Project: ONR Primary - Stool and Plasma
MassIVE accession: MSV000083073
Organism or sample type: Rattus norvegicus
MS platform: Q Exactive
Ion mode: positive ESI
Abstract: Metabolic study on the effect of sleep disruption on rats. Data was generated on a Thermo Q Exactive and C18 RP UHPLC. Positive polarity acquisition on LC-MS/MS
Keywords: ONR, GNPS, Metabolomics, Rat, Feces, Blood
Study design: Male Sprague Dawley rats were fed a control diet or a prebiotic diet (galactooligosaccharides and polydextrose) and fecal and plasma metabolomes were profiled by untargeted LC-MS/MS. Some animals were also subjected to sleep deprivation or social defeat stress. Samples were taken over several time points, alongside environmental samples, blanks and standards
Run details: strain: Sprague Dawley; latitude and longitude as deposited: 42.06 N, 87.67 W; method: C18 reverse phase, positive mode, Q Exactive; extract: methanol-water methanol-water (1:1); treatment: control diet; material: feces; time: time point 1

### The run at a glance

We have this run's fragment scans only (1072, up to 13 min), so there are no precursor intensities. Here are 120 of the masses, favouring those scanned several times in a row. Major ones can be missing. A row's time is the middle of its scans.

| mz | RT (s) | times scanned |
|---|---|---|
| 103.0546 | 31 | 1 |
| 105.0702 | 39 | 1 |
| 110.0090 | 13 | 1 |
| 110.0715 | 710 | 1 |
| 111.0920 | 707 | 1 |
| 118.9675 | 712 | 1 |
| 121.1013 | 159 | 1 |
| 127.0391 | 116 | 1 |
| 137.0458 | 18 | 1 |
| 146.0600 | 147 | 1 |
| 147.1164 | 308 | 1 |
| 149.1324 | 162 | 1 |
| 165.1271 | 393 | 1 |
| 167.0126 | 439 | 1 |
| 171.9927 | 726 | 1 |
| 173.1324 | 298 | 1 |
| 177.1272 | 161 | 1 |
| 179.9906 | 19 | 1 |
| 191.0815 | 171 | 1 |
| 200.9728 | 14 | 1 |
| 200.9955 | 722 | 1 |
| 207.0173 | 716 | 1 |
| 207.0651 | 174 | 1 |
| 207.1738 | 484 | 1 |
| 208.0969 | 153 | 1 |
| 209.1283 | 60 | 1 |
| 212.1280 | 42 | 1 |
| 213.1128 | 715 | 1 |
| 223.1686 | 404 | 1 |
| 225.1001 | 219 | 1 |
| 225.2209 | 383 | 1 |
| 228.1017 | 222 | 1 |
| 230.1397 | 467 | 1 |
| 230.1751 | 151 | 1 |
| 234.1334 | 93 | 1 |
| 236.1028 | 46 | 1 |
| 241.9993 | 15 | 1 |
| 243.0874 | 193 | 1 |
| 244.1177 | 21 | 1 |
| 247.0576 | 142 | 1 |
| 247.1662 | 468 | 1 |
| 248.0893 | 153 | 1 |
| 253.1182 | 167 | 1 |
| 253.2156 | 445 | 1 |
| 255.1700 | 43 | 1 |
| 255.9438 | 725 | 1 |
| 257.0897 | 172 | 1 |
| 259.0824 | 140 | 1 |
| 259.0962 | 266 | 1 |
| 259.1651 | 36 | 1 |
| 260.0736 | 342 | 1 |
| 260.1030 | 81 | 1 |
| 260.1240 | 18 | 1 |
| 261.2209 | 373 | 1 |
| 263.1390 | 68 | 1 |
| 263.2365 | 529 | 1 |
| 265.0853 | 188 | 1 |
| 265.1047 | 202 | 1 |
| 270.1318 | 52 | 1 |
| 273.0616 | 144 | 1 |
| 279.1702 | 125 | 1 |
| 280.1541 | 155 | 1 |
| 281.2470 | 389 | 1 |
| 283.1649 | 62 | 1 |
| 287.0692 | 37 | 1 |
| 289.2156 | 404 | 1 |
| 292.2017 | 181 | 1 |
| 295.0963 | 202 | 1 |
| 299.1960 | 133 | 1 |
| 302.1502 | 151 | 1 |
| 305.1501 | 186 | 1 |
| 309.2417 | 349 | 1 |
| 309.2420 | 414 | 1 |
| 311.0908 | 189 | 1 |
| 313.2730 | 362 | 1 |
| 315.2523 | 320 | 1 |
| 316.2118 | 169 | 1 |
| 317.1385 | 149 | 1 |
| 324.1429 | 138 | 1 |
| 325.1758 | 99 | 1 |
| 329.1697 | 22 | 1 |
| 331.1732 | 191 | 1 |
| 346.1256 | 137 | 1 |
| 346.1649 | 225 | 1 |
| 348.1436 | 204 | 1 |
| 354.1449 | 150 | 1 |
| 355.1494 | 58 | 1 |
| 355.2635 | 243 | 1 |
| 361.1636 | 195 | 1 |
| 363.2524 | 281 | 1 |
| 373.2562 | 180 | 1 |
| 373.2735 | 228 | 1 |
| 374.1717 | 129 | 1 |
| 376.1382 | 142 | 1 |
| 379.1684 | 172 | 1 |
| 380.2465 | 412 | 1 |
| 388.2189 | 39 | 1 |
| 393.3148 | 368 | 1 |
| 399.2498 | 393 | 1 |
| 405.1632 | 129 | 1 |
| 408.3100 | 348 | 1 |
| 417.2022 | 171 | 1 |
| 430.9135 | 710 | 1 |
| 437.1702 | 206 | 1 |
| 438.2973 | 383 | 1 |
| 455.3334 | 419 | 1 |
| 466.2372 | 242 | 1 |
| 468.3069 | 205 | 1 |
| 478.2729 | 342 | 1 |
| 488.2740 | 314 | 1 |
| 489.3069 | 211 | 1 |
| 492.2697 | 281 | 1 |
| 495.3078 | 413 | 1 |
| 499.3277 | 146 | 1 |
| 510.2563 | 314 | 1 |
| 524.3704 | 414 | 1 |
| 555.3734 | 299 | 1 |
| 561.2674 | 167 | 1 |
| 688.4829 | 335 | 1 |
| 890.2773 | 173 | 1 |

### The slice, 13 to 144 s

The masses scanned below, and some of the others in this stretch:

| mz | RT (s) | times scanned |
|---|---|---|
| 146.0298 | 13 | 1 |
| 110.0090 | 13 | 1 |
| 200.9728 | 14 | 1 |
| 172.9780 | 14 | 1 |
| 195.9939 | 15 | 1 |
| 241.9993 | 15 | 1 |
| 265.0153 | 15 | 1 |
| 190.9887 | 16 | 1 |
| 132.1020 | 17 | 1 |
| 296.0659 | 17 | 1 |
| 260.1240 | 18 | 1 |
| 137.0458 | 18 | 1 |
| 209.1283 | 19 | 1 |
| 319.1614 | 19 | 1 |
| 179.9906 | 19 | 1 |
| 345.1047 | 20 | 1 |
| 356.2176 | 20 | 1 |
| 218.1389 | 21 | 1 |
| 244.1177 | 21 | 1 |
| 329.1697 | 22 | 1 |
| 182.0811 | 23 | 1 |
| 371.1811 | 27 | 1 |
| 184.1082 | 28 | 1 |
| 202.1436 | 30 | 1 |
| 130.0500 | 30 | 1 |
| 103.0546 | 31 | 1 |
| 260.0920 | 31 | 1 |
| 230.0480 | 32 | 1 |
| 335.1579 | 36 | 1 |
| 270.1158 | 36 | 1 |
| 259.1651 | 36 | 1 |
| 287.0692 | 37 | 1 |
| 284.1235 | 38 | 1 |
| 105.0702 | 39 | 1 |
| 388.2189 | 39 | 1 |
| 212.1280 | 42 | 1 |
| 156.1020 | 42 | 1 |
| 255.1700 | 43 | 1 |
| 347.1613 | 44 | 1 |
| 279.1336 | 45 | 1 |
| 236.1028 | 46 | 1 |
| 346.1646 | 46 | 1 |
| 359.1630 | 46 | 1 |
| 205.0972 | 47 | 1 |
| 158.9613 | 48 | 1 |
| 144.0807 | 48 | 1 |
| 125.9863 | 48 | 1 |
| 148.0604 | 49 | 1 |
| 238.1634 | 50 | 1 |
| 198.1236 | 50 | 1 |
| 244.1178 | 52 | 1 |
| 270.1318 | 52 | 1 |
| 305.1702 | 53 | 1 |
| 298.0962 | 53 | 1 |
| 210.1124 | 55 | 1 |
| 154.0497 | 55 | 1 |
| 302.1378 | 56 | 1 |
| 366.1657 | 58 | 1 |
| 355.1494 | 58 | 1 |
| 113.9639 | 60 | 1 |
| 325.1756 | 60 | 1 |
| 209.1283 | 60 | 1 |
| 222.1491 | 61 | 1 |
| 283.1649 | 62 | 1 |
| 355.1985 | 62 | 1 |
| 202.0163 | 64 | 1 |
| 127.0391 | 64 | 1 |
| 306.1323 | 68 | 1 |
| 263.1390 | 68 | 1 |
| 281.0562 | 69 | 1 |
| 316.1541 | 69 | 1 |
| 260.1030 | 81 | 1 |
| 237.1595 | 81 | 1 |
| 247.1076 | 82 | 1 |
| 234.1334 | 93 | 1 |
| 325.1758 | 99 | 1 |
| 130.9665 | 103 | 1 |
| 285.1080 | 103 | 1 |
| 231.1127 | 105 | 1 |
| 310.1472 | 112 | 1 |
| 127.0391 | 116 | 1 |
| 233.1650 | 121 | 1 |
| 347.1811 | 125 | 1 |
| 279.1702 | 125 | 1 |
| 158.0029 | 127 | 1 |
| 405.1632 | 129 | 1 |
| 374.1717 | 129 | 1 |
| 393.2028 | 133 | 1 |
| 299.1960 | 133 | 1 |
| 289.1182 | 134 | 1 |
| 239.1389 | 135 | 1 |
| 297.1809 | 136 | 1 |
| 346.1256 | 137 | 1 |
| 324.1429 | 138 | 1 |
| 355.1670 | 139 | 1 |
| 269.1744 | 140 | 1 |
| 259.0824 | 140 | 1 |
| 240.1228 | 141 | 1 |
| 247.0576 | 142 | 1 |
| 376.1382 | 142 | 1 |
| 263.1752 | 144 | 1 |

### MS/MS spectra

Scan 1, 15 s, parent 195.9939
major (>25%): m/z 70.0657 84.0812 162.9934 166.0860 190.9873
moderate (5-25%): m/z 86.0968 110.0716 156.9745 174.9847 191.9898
No confident match or formula.

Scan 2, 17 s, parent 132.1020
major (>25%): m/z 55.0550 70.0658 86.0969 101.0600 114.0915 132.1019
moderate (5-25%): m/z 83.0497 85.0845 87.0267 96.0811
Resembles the [M+H]+ spectrum of 3-Amino-2,2-dimethylpropanoic acid (CC(C)(CN)C(=O)O, m/z 118.0863); the precursor differs by +CH2. (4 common, 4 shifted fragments) Ion C6H14NO2+, neutral C6H13NO2. Treat the relationship as a lead only.
Fragment ions:
  m/z 132.1019 C6H14NO2+ (precursor)
  m/z 114.0915 C6H12NO+ (loss of H2O)
  m/z 101.0600 C5H9O2+ (loss of CH5N)
  m/z 96.0811 C6H10N+ (loss of 2 H2O)
  m/z 86.0969 C5H12N+ (loss of CH2O2)
  m/z 83.0497 C5H7O+
  m/z 70.0658 C4H8N+ (loss of C2H6O2)
  m/z 55.0550 C4H7+ (loss of C2H7NO2)

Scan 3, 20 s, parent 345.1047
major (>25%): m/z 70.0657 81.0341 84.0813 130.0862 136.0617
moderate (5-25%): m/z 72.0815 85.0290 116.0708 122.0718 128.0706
Low-mass fragments fit 136.0617 C5H6N5+, 130.0862 C6H12NO2+, 128.0706 C6H10NO2+, 116.0708 C5H10NO2+, 85.0290 C4H5O2+, 84.0813 C5H10N+, 81.0341 C5H5O+, 72.0815 C4H10N+, 70.0657 C4H8N+. Often a marker: 136.0617 (protonated adenine), 84.0813 (lysine or pipecolate immonium), 70.0657 (proline immonium); isomers are possible.

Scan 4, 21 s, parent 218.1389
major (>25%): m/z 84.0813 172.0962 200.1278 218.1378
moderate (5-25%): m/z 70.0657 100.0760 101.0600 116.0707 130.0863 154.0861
Ion formula C10H20NO4+; adduct and structure open.
Fragment ions:
  m/z 218.1378 C10H20NO4+ (precursor)
  m/z 200.1278 C10H18NO3+ (loss of H2O)
  m/z 172.0962 C8H14NO3+ (loss of C2H6O)
  m/z 154.0861 C8H12NO2+
  m/z 130.0863 C6H12NO2+ (loss of C4H8O2)
  m/z 116.0707 C5H10NO2+
  m/z 101.0600 C5H9O2+
  m/z 100.0760 C5H10NO+
  m/z 84.0813 C5H10N+
  m/z 70.0657 C4H8N+

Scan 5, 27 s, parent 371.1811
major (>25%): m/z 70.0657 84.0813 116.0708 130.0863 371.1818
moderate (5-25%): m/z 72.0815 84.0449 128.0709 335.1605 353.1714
Losses from the precursor: H2O to 353.1714, 2 H2O to 335.1605. Low-mass fragments fit 130.0863 C6H12NO2+, 128.0709 C6H10NO2+, 116.0708 C5H10NO2+, 84.0813 C5H10N+, 84.0449 C4H6NO+, 72.0815 C4H10N+, 70.0657 C4H8N+. Often a marker: 84.0813 (lysine or pipecolate immonium), 70.0657 (proline immonium); isomers are possible.

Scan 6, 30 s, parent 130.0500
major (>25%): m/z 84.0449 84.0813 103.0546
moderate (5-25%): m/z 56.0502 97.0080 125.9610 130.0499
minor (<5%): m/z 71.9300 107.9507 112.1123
Ion formula C5H8NO3+; adduct and structure open. May be an in-source fragment.

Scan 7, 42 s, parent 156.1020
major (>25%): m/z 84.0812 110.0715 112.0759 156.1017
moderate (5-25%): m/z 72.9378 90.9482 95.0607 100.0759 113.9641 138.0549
Tentative composition C8H14NO2+.
Fragment ions:
  m/z 156.1017 C8H14NO2+ (precursor)
  m/z 112.0759 C6H10NO+ (loss of C2H4O)
  m/z 100.0759 C5H10NO+ (loss of C3H4O)
  m/z 84.0812 C5H10N+ (loss of C3H4O2)

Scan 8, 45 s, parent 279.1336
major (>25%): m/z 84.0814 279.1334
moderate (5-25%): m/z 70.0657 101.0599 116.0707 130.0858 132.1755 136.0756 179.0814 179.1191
Tentative composition C14H19N2O4+.
Fragment ions:
  m/z 279.1334 C14H19N2O4+ (precursor)
  m/z 179.1191 C10H15N2O+
  m/z 179.0814 C9H11N2O2+
  m/z 136.0756 C8H10NO+
  m/z 130.0858 C6H12NO2+
  m/z 116.0707 C5H10NO2+
  m/z 101.0599 C5H9O2+
  m/z 84.0814 C5H10N+
  m/z 70.0657 C4H8N+

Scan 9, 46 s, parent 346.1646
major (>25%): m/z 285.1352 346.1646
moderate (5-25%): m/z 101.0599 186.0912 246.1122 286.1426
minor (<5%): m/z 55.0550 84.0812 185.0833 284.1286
Low-mass fragments fit 101.0599 C5H9O2+, 84.0812 C5H10N+, 55.0550 C4H7+.

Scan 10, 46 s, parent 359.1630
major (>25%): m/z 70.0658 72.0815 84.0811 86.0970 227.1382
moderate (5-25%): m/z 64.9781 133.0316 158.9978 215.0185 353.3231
Low-mass fragments fit 86.0970 C5H12N+, 84.0811 C5H10N+, 72.0815 C4H10N+, 70.0658 C4H8N+. Often a marker: 86.0970 (leucine or isoleucine immonium), 84.0811 (lysine or pipecolate immonium), 70.0658 (proline immonium); isomers are possible.

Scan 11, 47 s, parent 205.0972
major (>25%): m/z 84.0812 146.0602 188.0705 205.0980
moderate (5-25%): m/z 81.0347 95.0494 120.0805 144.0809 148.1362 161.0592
C11H13N2O2+; most likely C11H12N2O2 as [M+H]+. No structure assigned.
Fragment ions:
  m/z 205.0980 C11H13N2O2+ (precursor)
  m/z 188.0705 C11H10NO2+ (loss of NH3)
  m/z 161.0592 C10H9O2+ (loss of CH4N2)
  m/z 146.0602 C9H8NO+ (loss of C2H5NO)
  m/z 144.0809 C10H10N+ (loss of CH3NO2)
  m/z 120.0805 C8H10N+ (loss of C3H3NO2)
  m/z 95.0494 C6H7O+
  m/z 84.0812 C5H10N+
Candidates for C11H12N2O2 [M+H]+, with the chance of each:
  2-(1H-indol-3-ylmethylamino)acetic acid, O=C(O)CNCc1c[nH]c2ccccc12: 0.27
  Tryptophan, NC(Cc1c[nH]c2ccccc12)C(=O)O: 0.19
  none of these: 0.54

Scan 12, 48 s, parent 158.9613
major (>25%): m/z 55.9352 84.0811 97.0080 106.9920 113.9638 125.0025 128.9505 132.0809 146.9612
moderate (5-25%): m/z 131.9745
Reads as salt cluster ion.

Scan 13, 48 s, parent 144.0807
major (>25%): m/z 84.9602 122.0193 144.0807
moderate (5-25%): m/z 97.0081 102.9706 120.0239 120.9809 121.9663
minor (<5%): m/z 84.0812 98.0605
Tentative composition C10H10N+. May be an in-source fragment. Some main peaks are unassigned, so the spectrum may be mixed.

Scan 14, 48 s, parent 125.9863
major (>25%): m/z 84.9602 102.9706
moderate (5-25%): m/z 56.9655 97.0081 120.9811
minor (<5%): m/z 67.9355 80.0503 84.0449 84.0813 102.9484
Probably not a sample metabolite as such: calcium adduct ion, CaC3H4NO2+.

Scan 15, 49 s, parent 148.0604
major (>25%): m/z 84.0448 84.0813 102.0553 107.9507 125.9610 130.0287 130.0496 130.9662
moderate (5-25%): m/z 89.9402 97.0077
[M+H]+ of C5H9NO4, probably glutamic acid, NC(CCC(=O)O)C(=O)O.

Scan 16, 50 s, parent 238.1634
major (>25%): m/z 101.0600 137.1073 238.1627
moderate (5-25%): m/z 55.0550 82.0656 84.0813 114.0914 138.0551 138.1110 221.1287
Low-mass fragments fit 84.0813 C5H10N+, 82.0656 C5H8N+, 55.0550 C4H7+.

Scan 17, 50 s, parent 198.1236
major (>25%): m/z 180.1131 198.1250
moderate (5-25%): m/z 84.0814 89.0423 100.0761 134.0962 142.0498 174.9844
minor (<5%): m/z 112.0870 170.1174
C9H16N3O2+; most likely C9H15N3O2 as [M+H]+. No structure assigned.
Fragment ions:
  m/z 198.1250 C9H16N3O2+ (precursor)
  m/z 180.1131 C9H14N3O+ (loss of H2O)
  m/z 112.0870 C5H10N3+ (loss of C4H6O2)
  m/z 100.0761 C5H10NO+ (loss of C4H6N2O)
  m/z 84.0814 C5H10N+
Candidates for C9H15N3O2 [M+H]+, with the chance of each:
  O=C(O)CCCNCCc1cnc[nH]1 (in silico): 0.19
  none of these: 0.81

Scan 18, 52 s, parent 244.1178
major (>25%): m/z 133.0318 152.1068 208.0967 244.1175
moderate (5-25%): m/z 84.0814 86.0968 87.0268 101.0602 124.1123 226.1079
Ion formula C11H18NO5+; adduct and structure open. Another ion of the same compound would help confirm this.
Fragment ions:
  m/z 244.1175 C11H18NO5+ (precursor)
  m/z 226.1079 C11H16NO4+ (loss of H2O)
  m/z 208.0967 C11H14NO3+ (loss of 2 H2O)
  m/z 152.1068 C9H14NO+ (loss of C2H4O4)
  m/z 124.1123 C8H14N+
  m/z 101.0602 C5H9O2+
  m/z 86.0968 C5H12N+
  m/z 84.0814 C5H10N+

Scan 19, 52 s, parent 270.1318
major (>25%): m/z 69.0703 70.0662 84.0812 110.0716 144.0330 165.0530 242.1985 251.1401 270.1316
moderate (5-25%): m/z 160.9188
Low-mass fragments fit 110.0716 C5H8N3+, 84.0812 C5H10N+, 69.0703 C5H9+. Often a marker: 110.0716 (histidine immonium), 84.0812 (lysine or pipecolate immonium); isomers are possible.

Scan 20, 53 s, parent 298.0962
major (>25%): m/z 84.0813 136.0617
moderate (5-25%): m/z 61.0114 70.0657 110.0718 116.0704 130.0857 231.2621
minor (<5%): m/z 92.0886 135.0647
[M+H]+ of C11H15N5O3S, probably 5'-methylthioadenosine, CSCC1OC(n2cnc3c(N)ncnc32)C(O)C1O.
Fragment ions:
  m/z 136.0617 C5H6N5+ protonated adenine
  m/z 130.0857 C6H12NO2+
  m/z 116.0704 C5H10NO2+
  m/z 110.0718 C5H8N3+
  m/z 84.0813 C5H10N+
  m/z 70.0657 C4H8N+
  m/z 61.0114 C2H5S+
Candidates for C11H15N5O3S [M+H]+, with the chance of each:
  5'-methylthioadenosine, CSCC1OC(n2cnc3c(N)ncnc32)C(O)C1O: 0.84
  none of these: 0.16

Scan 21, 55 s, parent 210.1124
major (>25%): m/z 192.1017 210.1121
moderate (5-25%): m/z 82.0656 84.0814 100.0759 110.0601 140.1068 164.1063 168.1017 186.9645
C11H16NO3+; most likely C11H15NO3 as [M+H]+. No structure assigned.
Fragment ions:
  m/z 210.1121 C11H16NO3+ (precursor)
  m/z 192.1017 C11H14NO2+ (loss of H2O)
  m/z 168.1017 C9H14NO2+ (loss of C2H2O)
  m/z 140.1068 C8H14NO+ (loss of C3H2O2)
  m/z 110.0601 C6H8NO+
  m/z 100.0759 C5H10NO+
  m/z 84.0814 C5H10N+
  m/z 82.0656 C5H8N+

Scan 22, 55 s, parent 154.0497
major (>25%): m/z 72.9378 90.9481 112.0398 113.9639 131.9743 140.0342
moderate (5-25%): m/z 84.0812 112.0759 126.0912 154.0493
Tentative composition C7H8NO3+. Another ion of the same compound would help confirm this. Some main peaks are unassigned, so the spectrum may be mixed.

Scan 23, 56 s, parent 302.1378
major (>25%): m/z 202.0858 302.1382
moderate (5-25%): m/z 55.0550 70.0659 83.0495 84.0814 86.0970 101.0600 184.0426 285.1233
Tentative composition C17H20NO4+. The call may need more than this one scan.
Fragment ions:
  m/z 302.1382 C17H20NO4+ (precursor)
  m/z 202.0858 C12H12NO2+
  m/z 101.0600 C5H9O2+
  m/z 86.0970 C5H12N+
  m/z 84.0814 C5H10N+
  m/z 83.0495 C5H7O+
  m/z 70.0659 C4H8N+
  m/z 55.0550 C4H7+

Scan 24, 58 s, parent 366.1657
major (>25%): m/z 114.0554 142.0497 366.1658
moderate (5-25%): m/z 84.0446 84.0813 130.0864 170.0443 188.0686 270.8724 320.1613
Tentative composition C17H24N3O6+. A better scan would help confirm this.
Fragment ions:
  m/z 366.1658 C17H24N3O6+ (precursor)
  m/z 320.1613 C16H22N3O4+ (loss of CH2O2)
  m/z 170.0443 C7H8NO4+
  m/z 142.0497 C6H8NO3+
  m/z 130.0864 C6H12NO2+
  m/z 114.0554 C5H8NO2+
  m/z 84.0813 C5H10N+
  m/z 84.0446 C4H6NO+
Candidates for C17H23N3O6 [M+H]+, with the chance of each:
  Ala-Phe-Glu, CC(N)C(=O)NC(Cc1ccccc1)C(=O)NC(CCC(=O)O)C(=O)O: 0.06
  Phe-Ala-Glu, CC(NC(=O)C(N)Cc1ccccc1)C(=O)NC(CCC(=O)O)C(=O)O: 0.05
  none of these: 0.89

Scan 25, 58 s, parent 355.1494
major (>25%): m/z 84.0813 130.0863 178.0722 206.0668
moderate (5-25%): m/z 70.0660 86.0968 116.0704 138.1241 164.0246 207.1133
Low-mass fragments fit 130.0863 C6H12NO2+, 116.0704 C5H10NO2+, 86.0968 C5H12N+, 84.0813 C5H10N+. Often a marker: 86.0968 (leucine or isoleucine immonium), 84.0813 (lysine or pipecolate immonium); isomers are possible.

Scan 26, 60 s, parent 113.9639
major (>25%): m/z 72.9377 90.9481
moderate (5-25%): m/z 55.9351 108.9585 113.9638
Probably not a sample metabolite as such: iron adduct ion, FeC2H4NO+.

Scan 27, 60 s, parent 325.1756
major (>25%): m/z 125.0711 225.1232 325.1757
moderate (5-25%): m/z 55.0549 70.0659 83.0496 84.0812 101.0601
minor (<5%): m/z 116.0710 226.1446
Formula candidates: C16H25N2O5+, score 0.75. The first would be C16H24N2O5 as [M+H]+. Assuming C16H25N2O5+: fragments: 226.1446 C12H20NO3+, 225.1232 C11H17N2O3+, 125.0711 C6H9N2O+, 116.0710 C5H10NO2+, 101.0601 C5H9O2+, 84.0812 C5H10N+, 83.0496 C5H7O+, 70.0659 C4H8N+, 55.0549 C4H7+.

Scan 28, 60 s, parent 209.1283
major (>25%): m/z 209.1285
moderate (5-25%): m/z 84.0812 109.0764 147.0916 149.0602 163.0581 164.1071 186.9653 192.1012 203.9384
Ion formula C11H17N2O2+; adduct and structure open.
Fragment ions:
  m/z 209.1285 C11H17N2O2+ (precursor)
  m/z 164.1071 C10H14NO+ (loss of CH3NO)
  m/z 149.0602 C9H9O2+ (loss of C2H8N2)
  m/z 147.0916 C9H11N2+ (loss of C2H6O2)
  m/z 109.0764 C6H9N2+
  m/z 84.0812 C5H10N+

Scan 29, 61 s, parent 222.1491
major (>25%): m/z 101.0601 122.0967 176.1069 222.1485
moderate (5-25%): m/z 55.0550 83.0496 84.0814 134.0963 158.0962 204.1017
Tentative composition C13H20NO2+.
Fragment ions:
  m/z 222.1485 C13H20NO2+ (precursor)
  m/z 176.1069 C11H14NO+ (loss of C2H6O)
  m/z 158.0962 C11H12N+
  m/z 134.0963 C9H12N+ (loss of C4H8O2)
  m/z 122.0967 C8H12N+
  m/z 101.0601 C5H9O2+
  m/z 84.0814 C5H10N+
  m/z 83.0496 C5H7O+
  m/z 55.0550 C4H7+

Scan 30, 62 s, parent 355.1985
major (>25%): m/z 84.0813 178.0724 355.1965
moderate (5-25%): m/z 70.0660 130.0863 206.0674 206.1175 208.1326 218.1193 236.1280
Low-mass fragments fit 130.0863 C6H12NO2+, 84.0813 C5H10N+. Often a marker: 84.0813 (lysine or pipecolate immonium); isomers are possible.

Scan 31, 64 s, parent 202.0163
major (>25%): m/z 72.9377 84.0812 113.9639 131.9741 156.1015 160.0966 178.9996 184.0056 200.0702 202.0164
Probably not a sample metabolite as such: iron adduct ion, FeC6H12NO3+.

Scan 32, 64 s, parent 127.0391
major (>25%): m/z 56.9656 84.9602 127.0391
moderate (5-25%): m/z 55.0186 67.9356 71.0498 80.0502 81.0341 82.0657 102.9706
Losses from the precursor: CH2O2 to 81.0341. Low-mass fragments fit 81.0341 C5H5O+, 71.0498 C4H7O+, 55.0186 C3H3O+.

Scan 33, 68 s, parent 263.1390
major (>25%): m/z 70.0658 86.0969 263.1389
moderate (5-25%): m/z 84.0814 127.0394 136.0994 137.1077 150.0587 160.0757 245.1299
Tentative composition C14H19N2O3+.
Fragment ions:
  m/z 263.1389 C14H19N2O3+ (precursor)
  m/z 245.1299 C14H17N2O2+ (loss of H2O)
  m/z 160.0757 C10H10NO+
  m/z 137.1077 C8H13N2+
  m/z 136.0994 C8H12N2+•
  m/z 127.0394 C6H7O3+
  m/z 86.0969 C5H12N+
  m/z 84.0814 C5H10N+
  m/z 70.0658 C4H8N+

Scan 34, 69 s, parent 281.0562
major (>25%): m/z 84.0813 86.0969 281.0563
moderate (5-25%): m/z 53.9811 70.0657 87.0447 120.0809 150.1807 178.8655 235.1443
Ion formula C10H14N2NaO4S+; adduct and structure open. Another ion of the same compound would help confirm this.
Fragment ions:
  m/z 281.0563 C10H14N2NaO4S+ (precursor)
  m/z 120.0809 C8H10N+
  m/z 87.0447 C4H7O2+
  m/z 86.0969 C5H12N+
  m/z 84.0813 C5H10N+
  m/z 70.0657 C4H8N+

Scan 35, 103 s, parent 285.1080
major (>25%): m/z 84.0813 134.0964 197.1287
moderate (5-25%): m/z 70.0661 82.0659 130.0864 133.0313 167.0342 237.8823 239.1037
Level 4: C12H16N2O6 | [M+H]+.
Fragment ions:
  m/z 239.1037 C11H15N2O4+ (loss of CH2O2)
  m/z 197.1287 C10H17N2O2+ (loss of C2O4)
  m/z 167.0342 C8H7O4+
  m/z 134.0964 C9H12N+
  m/z 130.0864 C6H12NO2+
  m/z 84.0813 C5H10N+
  m/z 82.0659 C5H8N+
  m/z 70.0661 C4H8N+

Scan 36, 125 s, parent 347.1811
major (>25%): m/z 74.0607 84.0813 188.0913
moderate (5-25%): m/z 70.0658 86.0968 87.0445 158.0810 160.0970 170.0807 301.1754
Formula C15H26N2O7 ([M+H]+), rings plus double bonds: 4. No structure assigned.
Fragment ions:
  m/z 301.1754 C14H25N2O5+ (loss of CH2O2)
  m/z 188.0913 C8H14NO4+
  m/z 170.0807 C8H12NO3+
  m/z 160.0970 C7H14NO3+
  m/z 158.0810 C7H12NO3+
  m/z 87.0445 C4H7O2+
  m/z 86.0968 C5H12N+
  m/z 84.0813 C5H10N+
  m/z 74.0607 C3H8NO+
  m/z 70.0658 C4H8N+

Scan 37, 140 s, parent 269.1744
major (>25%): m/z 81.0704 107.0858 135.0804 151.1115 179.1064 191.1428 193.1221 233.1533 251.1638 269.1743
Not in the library, but it fragments like Verrucarol (CC1=CC2OC3CC(O)C(C)(C2(CO)CC1)C31CO1) offset by +2.0157 = +H2. (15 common, 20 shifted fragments) So [M+H]+ of C15H24O4. Treat the relationship as a lead only.
Fragment ions:
  m/z 269.1743 C15H25O4+ (precursor)
  m/z 251.1638 C15H23O3+ (loss of H2O)
  m/z 233.1533 C15H21O2+ (loss of 2 H2O)
  m/z 191.1428 C13H19O+ (loss of C2H6O3)
  m/z 135.0804 C9H11O+
  m/z 107.0858 C8H11+
  m/z 81.0704 C6H9+

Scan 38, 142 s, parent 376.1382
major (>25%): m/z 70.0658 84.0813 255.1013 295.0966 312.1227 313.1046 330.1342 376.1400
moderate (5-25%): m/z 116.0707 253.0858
Ion formula C19H22NO7+; adduct and structure open.
Fragment ions:
  m/z 376.1400 C19H22NO7+ (precursor)
  m/z 330.1342 C18H20NO5+ (loss of CH2O2)
  m/z 312.1227 C18H18NO4+ (loss of CH2O2 + H2O)
  m/z 295.0966 C18H15O4+
  m/z 255.1013 C16H15O3+
  m/z 253.0858 C16H13O3+
  m/z 116.0707 C5H10NO2+
  m/z 84.0813 C5H10N+
  m/z 70.0658 C4H8N+

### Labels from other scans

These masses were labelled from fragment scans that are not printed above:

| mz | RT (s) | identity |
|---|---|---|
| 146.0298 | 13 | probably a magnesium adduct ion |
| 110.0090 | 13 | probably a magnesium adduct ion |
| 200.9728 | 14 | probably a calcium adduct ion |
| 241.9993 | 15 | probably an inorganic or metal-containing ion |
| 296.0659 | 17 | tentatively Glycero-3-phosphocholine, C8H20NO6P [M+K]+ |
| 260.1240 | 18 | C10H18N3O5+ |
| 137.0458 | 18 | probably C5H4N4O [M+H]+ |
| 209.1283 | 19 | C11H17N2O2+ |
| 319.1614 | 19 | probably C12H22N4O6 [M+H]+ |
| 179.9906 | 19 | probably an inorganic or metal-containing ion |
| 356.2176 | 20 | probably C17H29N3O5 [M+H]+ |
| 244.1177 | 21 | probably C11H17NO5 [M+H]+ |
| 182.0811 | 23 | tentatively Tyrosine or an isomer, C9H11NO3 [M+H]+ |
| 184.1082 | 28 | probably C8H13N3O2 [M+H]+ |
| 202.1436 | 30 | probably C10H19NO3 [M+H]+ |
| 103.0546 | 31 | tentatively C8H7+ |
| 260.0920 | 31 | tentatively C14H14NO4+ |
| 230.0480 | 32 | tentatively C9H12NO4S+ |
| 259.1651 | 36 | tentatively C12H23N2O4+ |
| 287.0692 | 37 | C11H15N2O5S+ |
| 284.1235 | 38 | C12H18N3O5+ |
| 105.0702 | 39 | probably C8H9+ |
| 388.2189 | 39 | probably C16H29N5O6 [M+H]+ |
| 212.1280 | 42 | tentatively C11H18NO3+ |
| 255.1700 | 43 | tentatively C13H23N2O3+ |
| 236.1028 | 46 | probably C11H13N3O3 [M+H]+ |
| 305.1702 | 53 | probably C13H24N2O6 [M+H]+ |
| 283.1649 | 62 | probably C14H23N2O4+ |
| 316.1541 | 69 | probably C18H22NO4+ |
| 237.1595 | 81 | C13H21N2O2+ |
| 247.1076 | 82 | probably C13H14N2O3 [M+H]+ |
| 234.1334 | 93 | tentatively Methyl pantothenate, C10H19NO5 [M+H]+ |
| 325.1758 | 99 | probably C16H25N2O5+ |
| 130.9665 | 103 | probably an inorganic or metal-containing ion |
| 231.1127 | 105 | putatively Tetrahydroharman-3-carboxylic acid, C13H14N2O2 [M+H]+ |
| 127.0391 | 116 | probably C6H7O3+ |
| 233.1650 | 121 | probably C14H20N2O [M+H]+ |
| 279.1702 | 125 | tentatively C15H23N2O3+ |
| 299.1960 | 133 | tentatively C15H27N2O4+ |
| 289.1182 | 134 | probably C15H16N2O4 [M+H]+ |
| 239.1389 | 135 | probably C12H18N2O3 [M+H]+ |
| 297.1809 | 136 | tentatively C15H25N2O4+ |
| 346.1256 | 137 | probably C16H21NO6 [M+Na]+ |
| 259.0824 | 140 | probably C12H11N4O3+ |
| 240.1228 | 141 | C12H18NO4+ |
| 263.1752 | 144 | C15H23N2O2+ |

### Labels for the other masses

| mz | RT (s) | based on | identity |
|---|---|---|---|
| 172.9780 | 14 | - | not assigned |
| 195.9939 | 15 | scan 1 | not assigned |
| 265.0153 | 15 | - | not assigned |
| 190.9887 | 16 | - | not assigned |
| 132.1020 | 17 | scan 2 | probably C6H13NO2 [M+H]+ |
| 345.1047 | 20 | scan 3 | not assigned |
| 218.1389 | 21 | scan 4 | C10H20NO4+ |
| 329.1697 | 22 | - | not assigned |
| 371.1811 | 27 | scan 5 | not assigned |
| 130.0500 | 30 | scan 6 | probably C5H8NO3+ |
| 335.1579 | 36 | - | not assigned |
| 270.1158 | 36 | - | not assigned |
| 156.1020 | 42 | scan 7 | tentatively C8H14NO2+ |
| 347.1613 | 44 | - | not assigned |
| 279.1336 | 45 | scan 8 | tentatively C14H19N2O4+ |
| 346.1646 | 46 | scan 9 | not assigned |
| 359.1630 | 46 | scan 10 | not assigned |
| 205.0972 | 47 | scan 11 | probably C11H12N2O2 [M+H]+ |
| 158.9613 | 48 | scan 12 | probably a salt cluster ion |
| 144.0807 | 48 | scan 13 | tentatively C10H10N+ (the spectrum may be mixed) |
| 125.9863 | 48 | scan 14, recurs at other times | probably a calcium adduct ion (perhaps background, or a peak's tail) |
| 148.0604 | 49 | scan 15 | likely glutamic acid, C5H9NO4 [M+H]+ |
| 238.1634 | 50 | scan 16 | not assigned |
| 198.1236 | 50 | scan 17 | probably C9H15N3O2 [M+H]+ |
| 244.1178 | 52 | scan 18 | probably C11H18NO5+ |
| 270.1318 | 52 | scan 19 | not assigned |
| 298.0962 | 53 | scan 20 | likely 5'-methylthioadenosine, C11H15N5O3S [M+H]+ |
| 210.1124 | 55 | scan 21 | probably C11H15NO3 [M+H]+ |
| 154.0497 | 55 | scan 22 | tentatively C7H8NO3+ (the spectrum may be mixed) |
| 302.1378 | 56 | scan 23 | tentatively C17H20NO4+ |
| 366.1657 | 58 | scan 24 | tentatively C17H24N3O6+ |
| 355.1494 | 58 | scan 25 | not assigned |
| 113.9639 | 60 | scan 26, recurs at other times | probably an iron adduct ion (perhaps background, or a peak's tail) |
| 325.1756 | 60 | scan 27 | not assigned |
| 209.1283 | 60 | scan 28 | C11H17N2O2+ |
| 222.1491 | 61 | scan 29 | tentatively C13H20NO2+ |
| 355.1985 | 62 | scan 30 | not assigned |
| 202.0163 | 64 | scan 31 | probably an iron adduct ion |
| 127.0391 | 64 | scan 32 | not assigned |
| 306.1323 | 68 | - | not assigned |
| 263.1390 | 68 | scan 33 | tentatively C14H19N2O3+ |
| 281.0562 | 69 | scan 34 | probably C10H14N2NaO4S+ |
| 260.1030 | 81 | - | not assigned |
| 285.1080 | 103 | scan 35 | probably C12H16N2O6 [M+H]+ |
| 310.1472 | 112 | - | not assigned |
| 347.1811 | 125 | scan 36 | probably C15H26N2O7 [M+H]+ |
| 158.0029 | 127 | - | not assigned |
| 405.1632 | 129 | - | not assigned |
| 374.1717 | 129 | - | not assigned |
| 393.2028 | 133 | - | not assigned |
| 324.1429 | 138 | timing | probably [M+H]+ of the molecule that gives 346.1256 (C16H21NO6) |
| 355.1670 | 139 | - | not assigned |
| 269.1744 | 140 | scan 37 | probably C15H24O4 [M+H]+ |
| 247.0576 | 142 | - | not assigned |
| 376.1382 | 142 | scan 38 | C19H22NO7+ |

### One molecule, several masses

- At 137 s, 2 masses probably come from one molecule, C16H21NO6: 346.1256 [M+Na]+ and 324.1429 [M+H]+.